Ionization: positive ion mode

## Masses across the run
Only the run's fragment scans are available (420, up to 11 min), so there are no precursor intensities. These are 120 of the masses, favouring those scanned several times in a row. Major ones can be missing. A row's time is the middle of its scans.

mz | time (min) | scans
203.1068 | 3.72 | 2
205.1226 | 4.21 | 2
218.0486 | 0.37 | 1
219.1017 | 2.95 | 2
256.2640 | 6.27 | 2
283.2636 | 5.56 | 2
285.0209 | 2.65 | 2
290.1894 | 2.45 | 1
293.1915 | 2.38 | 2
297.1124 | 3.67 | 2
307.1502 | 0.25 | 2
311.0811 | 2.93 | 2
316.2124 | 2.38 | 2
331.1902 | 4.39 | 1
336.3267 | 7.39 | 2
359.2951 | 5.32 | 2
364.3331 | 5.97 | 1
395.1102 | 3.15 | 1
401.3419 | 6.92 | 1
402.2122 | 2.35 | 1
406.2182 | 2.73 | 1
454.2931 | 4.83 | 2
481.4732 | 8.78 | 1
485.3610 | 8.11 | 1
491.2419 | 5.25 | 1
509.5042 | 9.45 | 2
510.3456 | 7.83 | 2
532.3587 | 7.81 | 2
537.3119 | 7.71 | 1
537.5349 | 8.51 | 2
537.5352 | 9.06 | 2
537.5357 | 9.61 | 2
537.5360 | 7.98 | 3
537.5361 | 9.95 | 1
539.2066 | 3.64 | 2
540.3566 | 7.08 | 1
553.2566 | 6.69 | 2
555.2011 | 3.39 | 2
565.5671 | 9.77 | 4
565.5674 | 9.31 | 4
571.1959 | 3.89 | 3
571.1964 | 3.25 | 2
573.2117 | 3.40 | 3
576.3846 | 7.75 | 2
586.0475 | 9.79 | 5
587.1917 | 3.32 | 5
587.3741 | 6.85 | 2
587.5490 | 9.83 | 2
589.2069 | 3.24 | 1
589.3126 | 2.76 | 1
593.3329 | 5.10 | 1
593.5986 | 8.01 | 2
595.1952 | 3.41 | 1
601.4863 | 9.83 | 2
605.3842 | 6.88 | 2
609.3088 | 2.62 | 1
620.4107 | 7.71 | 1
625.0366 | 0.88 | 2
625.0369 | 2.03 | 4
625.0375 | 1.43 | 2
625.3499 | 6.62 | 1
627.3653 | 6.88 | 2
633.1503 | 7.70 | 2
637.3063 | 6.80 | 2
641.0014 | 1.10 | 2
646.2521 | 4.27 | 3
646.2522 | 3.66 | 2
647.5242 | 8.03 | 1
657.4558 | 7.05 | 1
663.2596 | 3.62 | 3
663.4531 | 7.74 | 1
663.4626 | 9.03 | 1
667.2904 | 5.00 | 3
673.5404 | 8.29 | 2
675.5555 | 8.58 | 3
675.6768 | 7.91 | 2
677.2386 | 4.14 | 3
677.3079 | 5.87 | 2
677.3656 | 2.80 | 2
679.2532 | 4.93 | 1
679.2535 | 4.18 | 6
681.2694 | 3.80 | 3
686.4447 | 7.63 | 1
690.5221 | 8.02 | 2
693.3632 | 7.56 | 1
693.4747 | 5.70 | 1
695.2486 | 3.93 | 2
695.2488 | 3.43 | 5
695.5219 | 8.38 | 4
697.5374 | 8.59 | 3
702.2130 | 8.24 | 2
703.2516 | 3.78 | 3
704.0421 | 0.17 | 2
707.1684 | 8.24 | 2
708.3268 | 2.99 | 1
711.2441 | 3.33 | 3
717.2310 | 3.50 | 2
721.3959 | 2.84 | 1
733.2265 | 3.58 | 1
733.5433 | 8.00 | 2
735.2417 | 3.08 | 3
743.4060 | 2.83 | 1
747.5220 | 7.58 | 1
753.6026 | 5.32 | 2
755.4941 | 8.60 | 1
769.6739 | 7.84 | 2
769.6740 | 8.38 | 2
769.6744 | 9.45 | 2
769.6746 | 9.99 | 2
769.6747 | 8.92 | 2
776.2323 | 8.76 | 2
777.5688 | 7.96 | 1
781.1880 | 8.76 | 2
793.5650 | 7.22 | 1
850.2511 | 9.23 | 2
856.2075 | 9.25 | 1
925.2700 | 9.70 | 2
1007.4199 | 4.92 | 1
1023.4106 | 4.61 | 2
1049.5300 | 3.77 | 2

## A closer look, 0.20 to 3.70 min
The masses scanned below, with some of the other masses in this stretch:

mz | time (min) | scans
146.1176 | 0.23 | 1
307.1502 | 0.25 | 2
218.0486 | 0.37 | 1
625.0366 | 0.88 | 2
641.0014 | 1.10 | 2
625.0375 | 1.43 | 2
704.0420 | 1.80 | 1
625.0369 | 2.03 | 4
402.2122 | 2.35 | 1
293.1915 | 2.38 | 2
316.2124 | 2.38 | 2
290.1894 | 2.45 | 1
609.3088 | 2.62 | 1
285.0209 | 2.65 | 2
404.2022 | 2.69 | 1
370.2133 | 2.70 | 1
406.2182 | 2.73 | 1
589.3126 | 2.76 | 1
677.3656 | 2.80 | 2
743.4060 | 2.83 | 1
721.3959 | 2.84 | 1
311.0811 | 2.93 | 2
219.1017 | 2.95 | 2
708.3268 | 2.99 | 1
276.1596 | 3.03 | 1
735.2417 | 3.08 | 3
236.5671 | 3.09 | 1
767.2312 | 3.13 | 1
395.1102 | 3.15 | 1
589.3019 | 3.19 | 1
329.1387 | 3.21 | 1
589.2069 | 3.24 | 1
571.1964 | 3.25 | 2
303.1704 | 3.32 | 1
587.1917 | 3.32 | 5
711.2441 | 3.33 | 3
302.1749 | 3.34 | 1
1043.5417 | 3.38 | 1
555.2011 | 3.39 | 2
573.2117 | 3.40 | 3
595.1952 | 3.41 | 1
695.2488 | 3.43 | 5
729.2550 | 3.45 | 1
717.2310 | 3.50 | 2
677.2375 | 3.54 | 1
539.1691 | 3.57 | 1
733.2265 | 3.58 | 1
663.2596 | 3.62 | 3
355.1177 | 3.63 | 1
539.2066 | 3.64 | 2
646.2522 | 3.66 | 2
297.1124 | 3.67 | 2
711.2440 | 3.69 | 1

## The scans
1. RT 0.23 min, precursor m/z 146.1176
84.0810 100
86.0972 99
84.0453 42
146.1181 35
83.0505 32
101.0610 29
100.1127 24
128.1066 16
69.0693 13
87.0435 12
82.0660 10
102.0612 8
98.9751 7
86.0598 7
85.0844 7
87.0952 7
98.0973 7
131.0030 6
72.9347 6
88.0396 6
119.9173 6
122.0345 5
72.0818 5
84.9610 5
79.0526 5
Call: Ion formula C7H16NO2+; adduct and structure open.
Annotated peaks: m/z 146.1181 C7H16NO2+ precursor; m/z 128.1066 C7H14NO+; m/z 100.1127 C6H14N+; m/z 98.0973 C6H12N+; m/z 88.0396 C3H6NO2+; m/z 87.0435 C4H7O2+; m/z 86.0972 C5H12N+; m/z 86.0598 C4H8NO+; m/z 84.0810 C5H10N+; m/z 84.0453 C4H6NO+; m/z 82.0660 C5H8N+; m/z 72.0818 C4H10N+; m/z 69.0693 C5H9+

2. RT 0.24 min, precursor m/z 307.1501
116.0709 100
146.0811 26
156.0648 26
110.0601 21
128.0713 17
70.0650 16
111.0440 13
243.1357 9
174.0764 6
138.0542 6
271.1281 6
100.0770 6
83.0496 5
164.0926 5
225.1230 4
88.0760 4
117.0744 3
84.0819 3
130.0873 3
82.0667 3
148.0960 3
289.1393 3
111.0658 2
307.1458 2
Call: C12H23N2O7+; most likely C12H22N2O7 as [M+H]+. No structure assigned.
Structure candidates for C12H22N2O7 [M+H]+, most likely first: 4-amino-4,6-dideoxyglucose-alanopine, CC(NC(C)C(=O)NC1C(C)OC(O)C(O)C1O)C(=O)O: 45%; something else: 55%
Annotated peaks: m/z 225.1230 C11H17N2O3+; m/z 174.0764 C7H12NO4+; m/z 164.0926 C6H14NO4+; m/z 156.0648 C7H10NO3+; m/z 146.0811 C6H12NO3+; m/z 138.0542 C7H8NO2+; m/z 128.0713 C6H10NO2+; m/z 116.0709 C5H10NO2+; m/z 111.0440 C6H7O2+; m/z 110.0601 C6H8NO+; m/z 83.0496 C5H7O+; m/z 70.0650 C4H8N+

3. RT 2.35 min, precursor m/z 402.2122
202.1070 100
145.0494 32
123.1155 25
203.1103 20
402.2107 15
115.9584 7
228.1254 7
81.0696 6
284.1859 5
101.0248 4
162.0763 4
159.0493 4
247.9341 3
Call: C19H32NO8+; most likely C19H31NO8 as [M+H]+. No structure assigned. Class: Carboxylic acids and derivatives.
Structure candidates for C19H31NO8 [M+H]+, most likely first: CC1(C)CC(OC(=O)CCC(=O)O)CC(C)(C)N1CCOC(=O)CCC(=O)O (in silico): 22%; something else: 78%
Annotated peaks: m/z 402.2107 C19H32NO8+ precursor; m/z 284.1859 C15H26NO4+; m/z 202.1070 C9H16NO4+; m/z 145.0494 C6H9O4+; m/z 81.0696 C6H9+

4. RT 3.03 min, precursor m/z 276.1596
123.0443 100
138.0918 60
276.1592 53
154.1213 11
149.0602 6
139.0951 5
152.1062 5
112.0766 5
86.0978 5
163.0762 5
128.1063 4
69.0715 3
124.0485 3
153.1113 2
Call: C16H22NO3+; most likely C16H21NO3 as [M+H]+. No structure assigned.
Structure candidates for C16H21NO3 [M+H]+, most likely first: O=C(C=CCCc1ccc(O)c(O)c1)N1CCCCC1 (in silico): 18%; something else: 82%
Annotated peaks: m/z 276.1592 C16H22NO3+ precursor; m/z 163.0762 C10H11O2+; m/z 152.1062 C9H14NO+; m/z 149.0602 C9H9O2+; m/z 138.0918 C8H12NO+; m/z 128.1063 C7H14NO+; m/z 123.0443 C7H7O2+; m/z 112.0766 C6H10NO+

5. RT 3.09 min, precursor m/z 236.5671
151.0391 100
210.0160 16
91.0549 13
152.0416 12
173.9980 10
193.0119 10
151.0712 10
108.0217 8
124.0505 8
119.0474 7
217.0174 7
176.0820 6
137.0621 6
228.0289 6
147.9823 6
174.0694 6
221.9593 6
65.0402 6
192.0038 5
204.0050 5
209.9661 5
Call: No confident match or formula.

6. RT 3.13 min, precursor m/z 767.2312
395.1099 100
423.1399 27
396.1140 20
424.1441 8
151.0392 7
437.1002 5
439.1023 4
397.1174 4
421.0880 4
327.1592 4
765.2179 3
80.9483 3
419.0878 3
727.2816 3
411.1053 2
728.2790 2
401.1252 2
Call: Ion formula probably C40H40NaO14+.
Annotated peaks: m/z 439.1023 C23H19O9+; m/z 437.1002 C25H18NaO6+; m/z 395.1099 C20H20NaO7+; m/z 151.0392 C8H7O3+

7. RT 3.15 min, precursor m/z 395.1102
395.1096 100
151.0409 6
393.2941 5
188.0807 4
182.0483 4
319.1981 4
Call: Ion formula probably C20H20NaO7+.

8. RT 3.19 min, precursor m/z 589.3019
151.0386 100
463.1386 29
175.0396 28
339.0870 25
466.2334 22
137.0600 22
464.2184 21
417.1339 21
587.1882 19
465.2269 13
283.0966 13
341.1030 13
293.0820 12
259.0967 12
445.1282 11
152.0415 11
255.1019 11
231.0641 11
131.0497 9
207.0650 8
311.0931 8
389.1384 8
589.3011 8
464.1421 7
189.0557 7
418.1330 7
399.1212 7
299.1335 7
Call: C33H41N4O6+; most likely C33H40N4O6 as [M+H]+. No structure assigned. This scan alone may not settle the call.
Structure candidates for C33H40N4O6 [M+H]+, most likely first: C=CC1=C(C)C(CC2=NC(=Cc3[nH]c(CC4NC(=O)C(C)=C4CC)c(C)c3CCC(=O)O)C(CCC(=O)O)=C2C)NC1=O: 39%; something else: 61%
Annotated peaks: m/z 589.3011 C33H41N4O6+ precursor; m/z 466.2334 C26H32N3O5+; m/z 465.2269 C28H33O6+; m/z 464.2184 C26H30N3O5+; m/z 445.1282 C24H19N3O6+•; m/z 417.1339 C25H21O6+; m/z 389.1384 C24H21O5+; m/z 339.0870 C19H15O6+; m/z 311.0931 C19H11N4O+; m/z 283.0966 C17H15O4+; m/z 259.0967 C15H15O4+; m/z 255.1019 C16H15O3+; m/z 231.0641 C11H9N3O3+•; m/z 207.0650 C11H11O4+; m/z 189.0557 C11H9O3+; m/z 175.0396 C10H7O3+; m/z 151.0386 C8H7O3+; m/z 137.0600 C8H9O2+; m/z 131.0497 C9H7O+

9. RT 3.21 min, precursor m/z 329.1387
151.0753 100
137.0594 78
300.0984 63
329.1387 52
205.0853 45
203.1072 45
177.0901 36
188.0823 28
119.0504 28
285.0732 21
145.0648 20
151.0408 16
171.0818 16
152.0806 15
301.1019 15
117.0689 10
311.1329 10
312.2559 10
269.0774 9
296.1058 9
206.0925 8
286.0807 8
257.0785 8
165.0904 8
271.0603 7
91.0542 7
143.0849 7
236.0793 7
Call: Ion formula C19H21O5+; adduct and structure open. This scan alone may not settle the call.
Annotated peaks: m/z 329.1387 C19H21O5+ precursor; m/z 271.0603 C15H11O5+; m/z 205.0853 C12H13O3+; m/z 203.1072 C13H15O2+; m/z 165.0904 C10H13O2+; m/z 151.0753 C9H11O2+; m/z 145.0648 C10H9O+; m/z 143.0849 C11H11+; m/z 137.0594 C8H9O2+; m/z 91.0542 C7H7+

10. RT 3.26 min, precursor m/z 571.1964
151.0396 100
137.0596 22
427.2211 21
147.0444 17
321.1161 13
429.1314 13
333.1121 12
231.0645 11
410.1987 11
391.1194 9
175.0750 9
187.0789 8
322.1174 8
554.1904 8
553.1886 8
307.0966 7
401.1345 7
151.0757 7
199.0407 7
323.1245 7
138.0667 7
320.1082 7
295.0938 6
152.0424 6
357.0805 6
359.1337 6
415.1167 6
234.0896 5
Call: By mass alone: 151.0757 C9H11O2+, 138.0667 C6H8N3O+.

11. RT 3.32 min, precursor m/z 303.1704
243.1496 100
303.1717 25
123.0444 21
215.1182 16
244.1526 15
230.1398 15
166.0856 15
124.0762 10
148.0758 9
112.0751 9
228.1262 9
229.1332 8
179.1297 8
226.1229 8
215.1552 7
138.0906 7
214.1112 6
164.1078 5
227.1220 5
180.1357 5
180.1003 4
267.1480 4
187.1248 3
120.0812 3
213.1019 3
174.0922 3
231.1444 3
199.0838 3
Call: [M+H]+ of C17H22N2O3; a weak lead is CCC1=C(C)C(=O)NC1=Cc1[nH]c(C)c(CCC(=O)O)c1C or something close to it. Class: Tetrapyrroles and derivatives.
Structure candidates for C17H22N2O3 [M+H]+, most likely first: CCC1=C(C)C(=O)NC1=Cc1[nH]c(C)c(CCC(=O)O)c1C: 20%; CCC1=C(CC)C(=Cc2[nH]cc(CCC(=O)O)c2C)NC1=O: 4%; CCC1=C(C)C(=O)NC1=Cc1cc(C)c(CCCC(=O)O)[nH]1: 3%; something else: 73%
Annotated peaks: m/z 303.1717 C17H23N2O3+ precursor; m/z 243.1496 C15H19N2O+; m/z 229.1332 C14H17N2O+; m/z 226.1229 C15H16NO+; m/z 215.1552 C14H19N2+; m/z 215.1182 C13H15N2O+; m/z 166.0856 C9H12NO2+; m/z 164.1078 C10H14NO+; m/z 148.0758 C9H10NO+; m/z 138.0906 C8H12NO+; m/z 124.0762 C7H10NO+; m/z 123.0444 C7H7O2+; m/z 112.0751 C6H10NO+

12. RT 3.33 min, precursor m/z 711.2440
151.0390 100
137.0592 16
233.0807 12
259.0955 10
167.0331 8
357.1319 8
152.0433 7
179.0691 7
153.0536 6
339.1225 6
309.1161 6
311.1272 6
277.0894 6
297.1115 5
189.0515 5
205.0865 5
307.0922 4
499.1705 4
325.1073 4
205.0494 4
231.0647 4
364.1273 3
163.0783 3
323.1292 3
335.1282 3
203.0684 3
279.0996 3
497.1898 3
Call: Ion formula probably C40H39O12+.
Annotated peaks: m/z 499.1705 C37H23O2+; m/z 339.1225 C20H19O5+; m/z 325.1073 C19H17O5+; m/z 311.1272 C19H19O4+; m/z 297.1115 C18H17O4+; m/z 233.0807 C13H13O4+; m/z 205.0865 C12H13O3+; m/z 205.0494 C11H9O4+; m/z 151.0390 C8H7O3+; m/z 137.0592 C8H9O2+

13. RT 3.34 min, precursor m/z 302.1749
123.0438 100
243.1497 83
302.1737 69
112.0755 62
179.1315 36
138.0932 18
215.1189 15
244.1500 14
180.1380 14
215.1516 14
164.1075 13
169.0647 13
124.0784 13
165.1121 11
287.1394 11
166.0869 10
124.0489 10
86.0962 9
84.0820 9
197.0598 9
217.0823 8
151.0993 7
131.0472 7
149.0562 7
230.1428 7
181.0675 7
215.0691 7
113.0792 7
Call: C18H24NO3+; most likely C18H23NO3 as [M+H]+. No structure assigned.
Structure candidates for C18H23NO3 [M+H]+, most likely first: O=C(C=CC=CCCc1ccc(O)c(O)c1)N1CCCCC1 (in silico): 17%; something else: 83%
Annotated peaks: m/z 302.1737 C18H24NO3+ precursor; m/z 180.1380 C11H18NO+; m/z 179.1315 C11H17NO+•; m/z 169.0647 C12H9O+; m/z 166.0869 C9H12NO2+; m/z 164.1075 C10H14NO+; m/z 123.0438 C7H7O2+; m/z 112.0755 C6H10NO+; m/z 86.0962 C5H12N+

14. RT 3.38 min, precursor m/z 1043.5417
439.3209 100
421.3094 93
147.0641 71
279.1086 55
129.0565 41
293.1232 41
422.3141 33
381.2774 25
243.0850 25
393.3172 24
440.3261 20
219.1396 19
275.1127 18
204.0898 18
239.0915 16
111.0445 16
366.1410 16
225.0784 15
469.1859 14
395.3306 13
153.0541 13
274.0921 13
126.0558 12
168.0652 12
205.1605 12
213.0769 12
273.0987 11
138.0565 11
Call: [M+H]+ of C52H82O21; a weak lead is Ciwujianoside C1, C=C1CCC2(C(=O)OC3OC(COC4OC(CO)C(OC5OC(C)C(O)C(O)C5O)C(O)C4O)C(O)C(O)C3O)CCC3(C)C(=CCC4C5(C)CCC(OC6OCC(O)C(O)C6O)C(C)(C)C5CCC43C)C2C1 or something close to it.
Annotated peaks: m/z 469.1859 C26H29O8+; m/z 439.3209 C29H43O3+; m/z 421.3094 C29H41O2+; m/z 395.3306 C28H43O+; m/z 366.1410 C29H18+•; m/z 293.1232 C12H21O8+; m/z 279.1086 C11H19O8+; m/z 275.1127 C12H19O7+; m/z 239.0915 C12H15O5+; m/z 213.0769 C10H13O5+; m/z 153.0541 C8H9O3+; m/z 111.0445 C6H7O2+

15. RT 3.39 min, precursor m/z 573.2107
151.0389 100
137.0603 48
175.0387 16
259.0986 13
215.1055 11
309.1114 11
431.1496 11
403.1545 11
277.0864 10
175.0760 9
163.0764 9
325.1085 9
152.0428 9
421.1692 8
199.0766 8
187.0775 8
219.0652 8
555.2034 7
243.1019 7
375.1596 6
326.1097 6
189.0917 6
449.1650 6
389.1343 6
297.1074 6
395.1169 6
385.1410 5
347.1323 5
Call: Ion formula probably C33H33O9+.
Annotated peaks: m/z 555.2034 C33H31O8+; m/z 431.1496 C26H23O6+; m/z 403.1545 C25H23O5+; m/z 375.1596 C24H23O4+; m/z 325.1085 C19H17O5+; m/z 277.0864 C18H13O3+; m/z 243.1019 C15H15O3+; m/z 219.0652 C12H11O4+; m/z 189.0917 C12H13O2+; m/z 175.0760 C11H11O2+; m/z 175.0387 C10H7O3+; m/z 163.0764 C10H11O2+; m/z 151.0389 C8H7O3+; m/z 137.0603 C8H9O2+

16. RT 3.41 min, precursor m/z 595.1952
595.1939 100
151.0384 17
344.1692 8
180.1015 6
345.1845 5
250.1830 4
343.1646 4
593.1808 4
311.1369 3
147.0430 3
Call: Ion formula probably C33H32NaO9+. This ion alone may not settle the call.

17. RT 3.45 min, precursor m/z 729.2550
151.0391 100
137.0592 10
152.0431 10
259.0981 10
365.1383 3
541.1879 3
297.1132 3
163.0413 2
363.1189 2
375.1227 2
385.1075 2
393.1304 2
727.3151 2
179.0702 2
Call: Ion formula C40H41O13+; adduct and structure open.
Annotated peaks: m/z 151.0391 C8H7O3+; m/z 137.0592 C8H9O2+

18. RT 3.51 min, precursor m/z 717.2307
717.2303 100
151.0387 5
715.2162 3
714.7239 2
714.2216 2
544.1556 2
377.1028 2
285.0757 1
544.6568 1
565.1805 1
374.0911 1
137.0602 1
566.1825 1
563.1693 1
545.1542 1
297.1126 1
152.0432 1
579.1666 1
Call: Ion formula C40H38NaO11+; adduct and structure open. This ion alone may not settle the call.

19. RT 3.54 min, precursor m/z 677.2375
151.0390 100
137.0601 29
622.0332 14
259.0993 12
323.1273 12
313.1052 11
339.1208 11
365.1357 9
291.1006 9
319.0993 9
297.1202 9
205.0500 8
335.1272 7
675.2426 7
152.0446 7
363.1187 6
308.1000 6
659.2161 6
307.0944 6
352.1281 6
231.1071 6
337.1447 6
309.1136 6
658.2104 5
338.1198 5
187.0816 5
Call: Ion formula probably C40H37O10+. This ion alone may not settle the call.
Annotated peaks: m/z 337.1447 C21H21O4+; m/z 335.1272 C21H19O4+; m/z 323.1273 C20H19O4+; m/z 205.0500 C11H9O4+; m/z 151.0390 C8H7O3+; m/z 137.0601 C8H9O2+

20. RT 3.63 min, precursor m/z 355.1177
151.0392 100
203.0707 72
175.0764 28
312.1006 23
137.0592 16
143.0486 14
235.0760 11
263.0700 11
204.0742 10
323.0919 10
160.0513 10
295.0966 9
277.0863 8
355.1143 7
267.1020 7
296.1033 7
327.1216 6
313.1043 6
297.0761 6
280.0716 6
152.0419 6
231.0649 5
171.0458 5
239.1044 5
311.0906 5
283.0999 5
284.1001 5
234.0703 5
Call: C20H19O6+; most likely C20H18O6 as [M+H]+. No structure assigned.
Structure candidates for C20H18O6 [M+H]+, most likely first: Preussidone, COc1cc(C2=CC(=O)C(C)(c3ccc(O)c(OC)c3)C2=O)ccc1O: 19%; COc1cc(C2Oc3c(OC)cc(C=CC=O)cc3C2C=O)ccc1O: 8%; COc1cc(C=C(C=O)C(C=O)=Cc2ccc(O)c(OC)c2)ccc1O: 5%; COc1cc(-c2oc(-c3ccc(O)c(OC)c3)c(C=O)c2C)ccc1O (in silico): 3%; something else: 65%
Annotated peaks: m/z 355.1143 C20H19O6+ precursor; m/z 323.0919 C19H15O5+; m/z 312.1006 C18H16O5+•; m/z 297.0761 C17H13O5+; m/z 295.0966 C18H15O4+; m/z 277.0863 C18H13O3+; m/z 267.1020 C17H15O3+; m/z 263.0700 C17H11O3+; m/z 235.0760 C16H11O2+; m/z 231.0649 C13H11O4+; m/z 203.0707 C12H11O3+; m/z 175.0764 C11H11O2+; m/z 160.0513 C10H8O2+•; m/z 151.0392 C8H7O3+; m/z 143.0486 C10H7O+; m/z 137.0592 C8H9O2+

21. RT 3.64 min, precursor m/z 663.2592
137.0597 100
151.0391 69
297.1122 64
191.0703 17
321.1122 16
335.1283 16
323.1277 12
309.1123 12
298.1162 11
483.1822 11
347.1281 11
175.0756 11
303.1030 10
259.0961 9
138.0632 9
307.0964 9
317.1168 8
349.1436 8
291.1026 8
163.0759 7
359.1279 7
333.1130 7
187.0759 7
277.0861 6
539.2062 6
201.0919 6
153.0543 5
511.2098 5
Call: Ion formula probably C40H39O9+.
Annotated peaks: m/z 539.2062 C33H31O7+; m/z 483.1822 C30H27O6+; m/z 359.1279 C23H19O4+; m/z 349.1436 C22H21O4+; m/z 347.1281 C22H19O4+; m/z 335.1283 C21H19O4+; m/z 333.1130 C21H17O4+; m/z 323.1277 C20H19O4+; m/z 321.1122 C20H17O4+; m/z 317.1168 C21H17O3+; m/z 309.1123 C19H17O4+; m/z 307.0964 C19H15O4+; m/z 303.1030 C20H15O3+; m/z 297.1122 C18H17O4+; m/z 291.1026 C19H15O3+; m/z 277.0861 C18H13O3+; m/z 259.0961 C15H15O4+; m/z 201.0919 C13H13O2+; m/z 191.0703 C11H11O3+; m/z 187.0759 C12H11O2+; m/z 175.0756 C11H11O2+; m/z 163.0759 C10H11O2+; m/z 153.0543 C8H9O3+; m/z 151.0391 C8H7O3+; m/z 137.0597 C8H9O2+

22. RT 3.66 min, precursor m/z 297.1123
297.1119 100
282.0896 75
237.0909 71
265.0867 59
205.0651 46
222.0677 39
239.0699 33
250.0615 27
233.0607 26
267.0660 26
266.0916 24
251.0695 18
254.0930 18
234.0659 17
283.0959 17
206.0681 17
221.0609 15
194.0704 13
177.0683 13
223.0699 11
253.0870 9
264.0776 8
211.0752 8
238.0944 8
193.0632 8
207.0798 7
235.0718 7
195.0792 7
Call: C18H17O4+; most likely C18H16O4 as [M+H]+. No structure assigned.
Structure candidates for C18H16O4 [M+H]+, most likely first: 5-(4-hydroxy-3-methoxyphenyl)-3-methoxynaphthalen-2-ol, COc1cc(-c2cccc3cc(O)c(OC)cc23)ccc1O: 37%; Dehydroxymethylailanthoidol, C=Cc1cc(OC)c2oc(-c3ccc(O)c(OC)c3)cc2c1: 11%; 8-(4-hydroxy-3-methoxyphenyl)-3-methoxynaphthalen-2-ol, COc1cc(-c2cccc3cc(OC)c(O)cc23)ccc1O: 9%; COc1ccc(C=Cc2cc(OC)c3ccoc3c2)cc1O: 5%; COc1ccc(C=Cc2cc(OC)c3occc3c2)cc1O: 5%; something else: 33%
Annotated peaks: m/z 297.1119 C18H17O4+ precursor; m/z 282.0896 C17H14O4+•; m/z 267.0660 C16H11O4+; m/z 265.0867 C17H13O3+; m/z 264.0776 C17H12O3+•; m/z 253.0870 C16H13O3+; m/z 239.0699 C15H11O3+; m/z 237.0909 C16H13O2+; m/z 233.0607 C16H9O2+; m/z 222.0677 C15H10O2+•; m/z 221.0609 C15H9O2+; m/z 211.0752 C14H11O2+; m/z 207.0798 C15H11O+; m/z 205.0651 C15H9O+

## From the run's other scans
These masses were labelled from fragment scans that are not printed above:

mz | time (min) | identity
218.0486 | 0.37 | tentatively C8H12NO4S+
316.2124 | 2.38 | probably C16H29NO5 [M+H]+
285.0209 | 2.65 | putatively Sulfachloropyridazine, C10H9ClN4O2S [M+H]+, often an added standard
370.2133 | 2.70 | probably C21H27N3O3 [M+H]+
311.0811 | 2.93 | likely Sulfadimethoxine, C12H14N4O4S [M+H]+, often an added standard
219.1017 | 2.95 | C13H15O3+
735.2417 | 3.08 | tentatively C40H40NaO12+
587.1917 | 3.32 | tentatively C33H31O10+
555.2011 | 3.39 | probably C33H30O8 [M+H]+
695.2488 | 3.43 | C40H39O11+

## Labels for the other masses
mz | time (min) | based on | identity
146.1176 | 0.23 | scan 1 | C7H16NO2+
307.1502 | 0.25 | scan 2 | probably C12H22N2O7 [M+H]+
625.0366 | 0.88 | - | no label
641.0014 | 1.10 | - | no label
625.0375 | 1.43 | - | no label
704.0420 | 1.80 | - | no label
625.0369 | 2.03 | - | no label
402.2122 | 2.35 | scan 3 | probably C19H31NO8 [M+H]+
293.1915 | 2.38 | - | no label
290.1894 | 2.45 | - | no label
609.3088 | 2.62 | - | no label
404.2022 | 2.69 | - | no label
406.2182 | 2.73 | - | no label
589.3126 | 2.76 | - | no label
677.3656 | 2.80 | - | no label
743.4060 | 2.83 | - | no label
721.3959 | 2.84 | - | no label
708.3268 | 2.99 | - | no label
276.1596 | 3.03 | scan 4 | probably C16H21NO3 [M+H]+
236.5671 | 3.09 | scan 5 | no label
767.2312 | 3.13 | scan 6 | tentatively C40H40NaO14+
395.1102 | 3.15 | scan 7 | tentatively C20H20NaO7+
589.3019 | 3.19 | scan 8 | probably C33H40N4O6 [M+H]+
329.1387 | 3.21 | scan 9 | probably C19H21O5+
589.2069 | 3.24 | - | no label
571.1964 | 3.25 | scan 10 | no label
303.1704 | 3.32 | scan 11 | tentatively CCC1=C(C)C(=O)NC1=Cc1[nH]c(C)c(CCC(=O)O)c1C or an isomer, C17H22N2O3 [M+H]+
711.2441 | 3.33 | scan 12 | tentatively C40H39O12+
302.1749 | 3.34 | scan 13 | probably C18H23NO3 [M+H]+
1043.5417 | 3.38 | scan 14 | tentatively Ciwujianoside C1 or an isomer, C52H82O21 [M+H]+
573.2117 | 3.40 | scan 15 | tentatively C33H33O9+
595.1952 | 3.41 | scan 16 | tentatively C33H32NaO9+
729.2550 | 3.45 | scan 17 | C40H41O13+
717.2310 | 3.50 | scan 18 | probably C40H38NaO11+
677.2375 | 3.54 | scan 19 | tentatively C40H37O10+
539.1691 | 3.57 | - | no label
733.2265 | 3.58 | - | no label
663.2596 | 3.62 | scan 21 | tentatively C40H39O9+
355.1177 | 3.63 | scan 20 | probably C20H18O6 [M+H]+
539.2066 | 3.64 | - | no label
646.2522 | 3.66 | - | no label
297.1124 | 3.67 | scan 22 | probably C18H16O4 [M+H]+
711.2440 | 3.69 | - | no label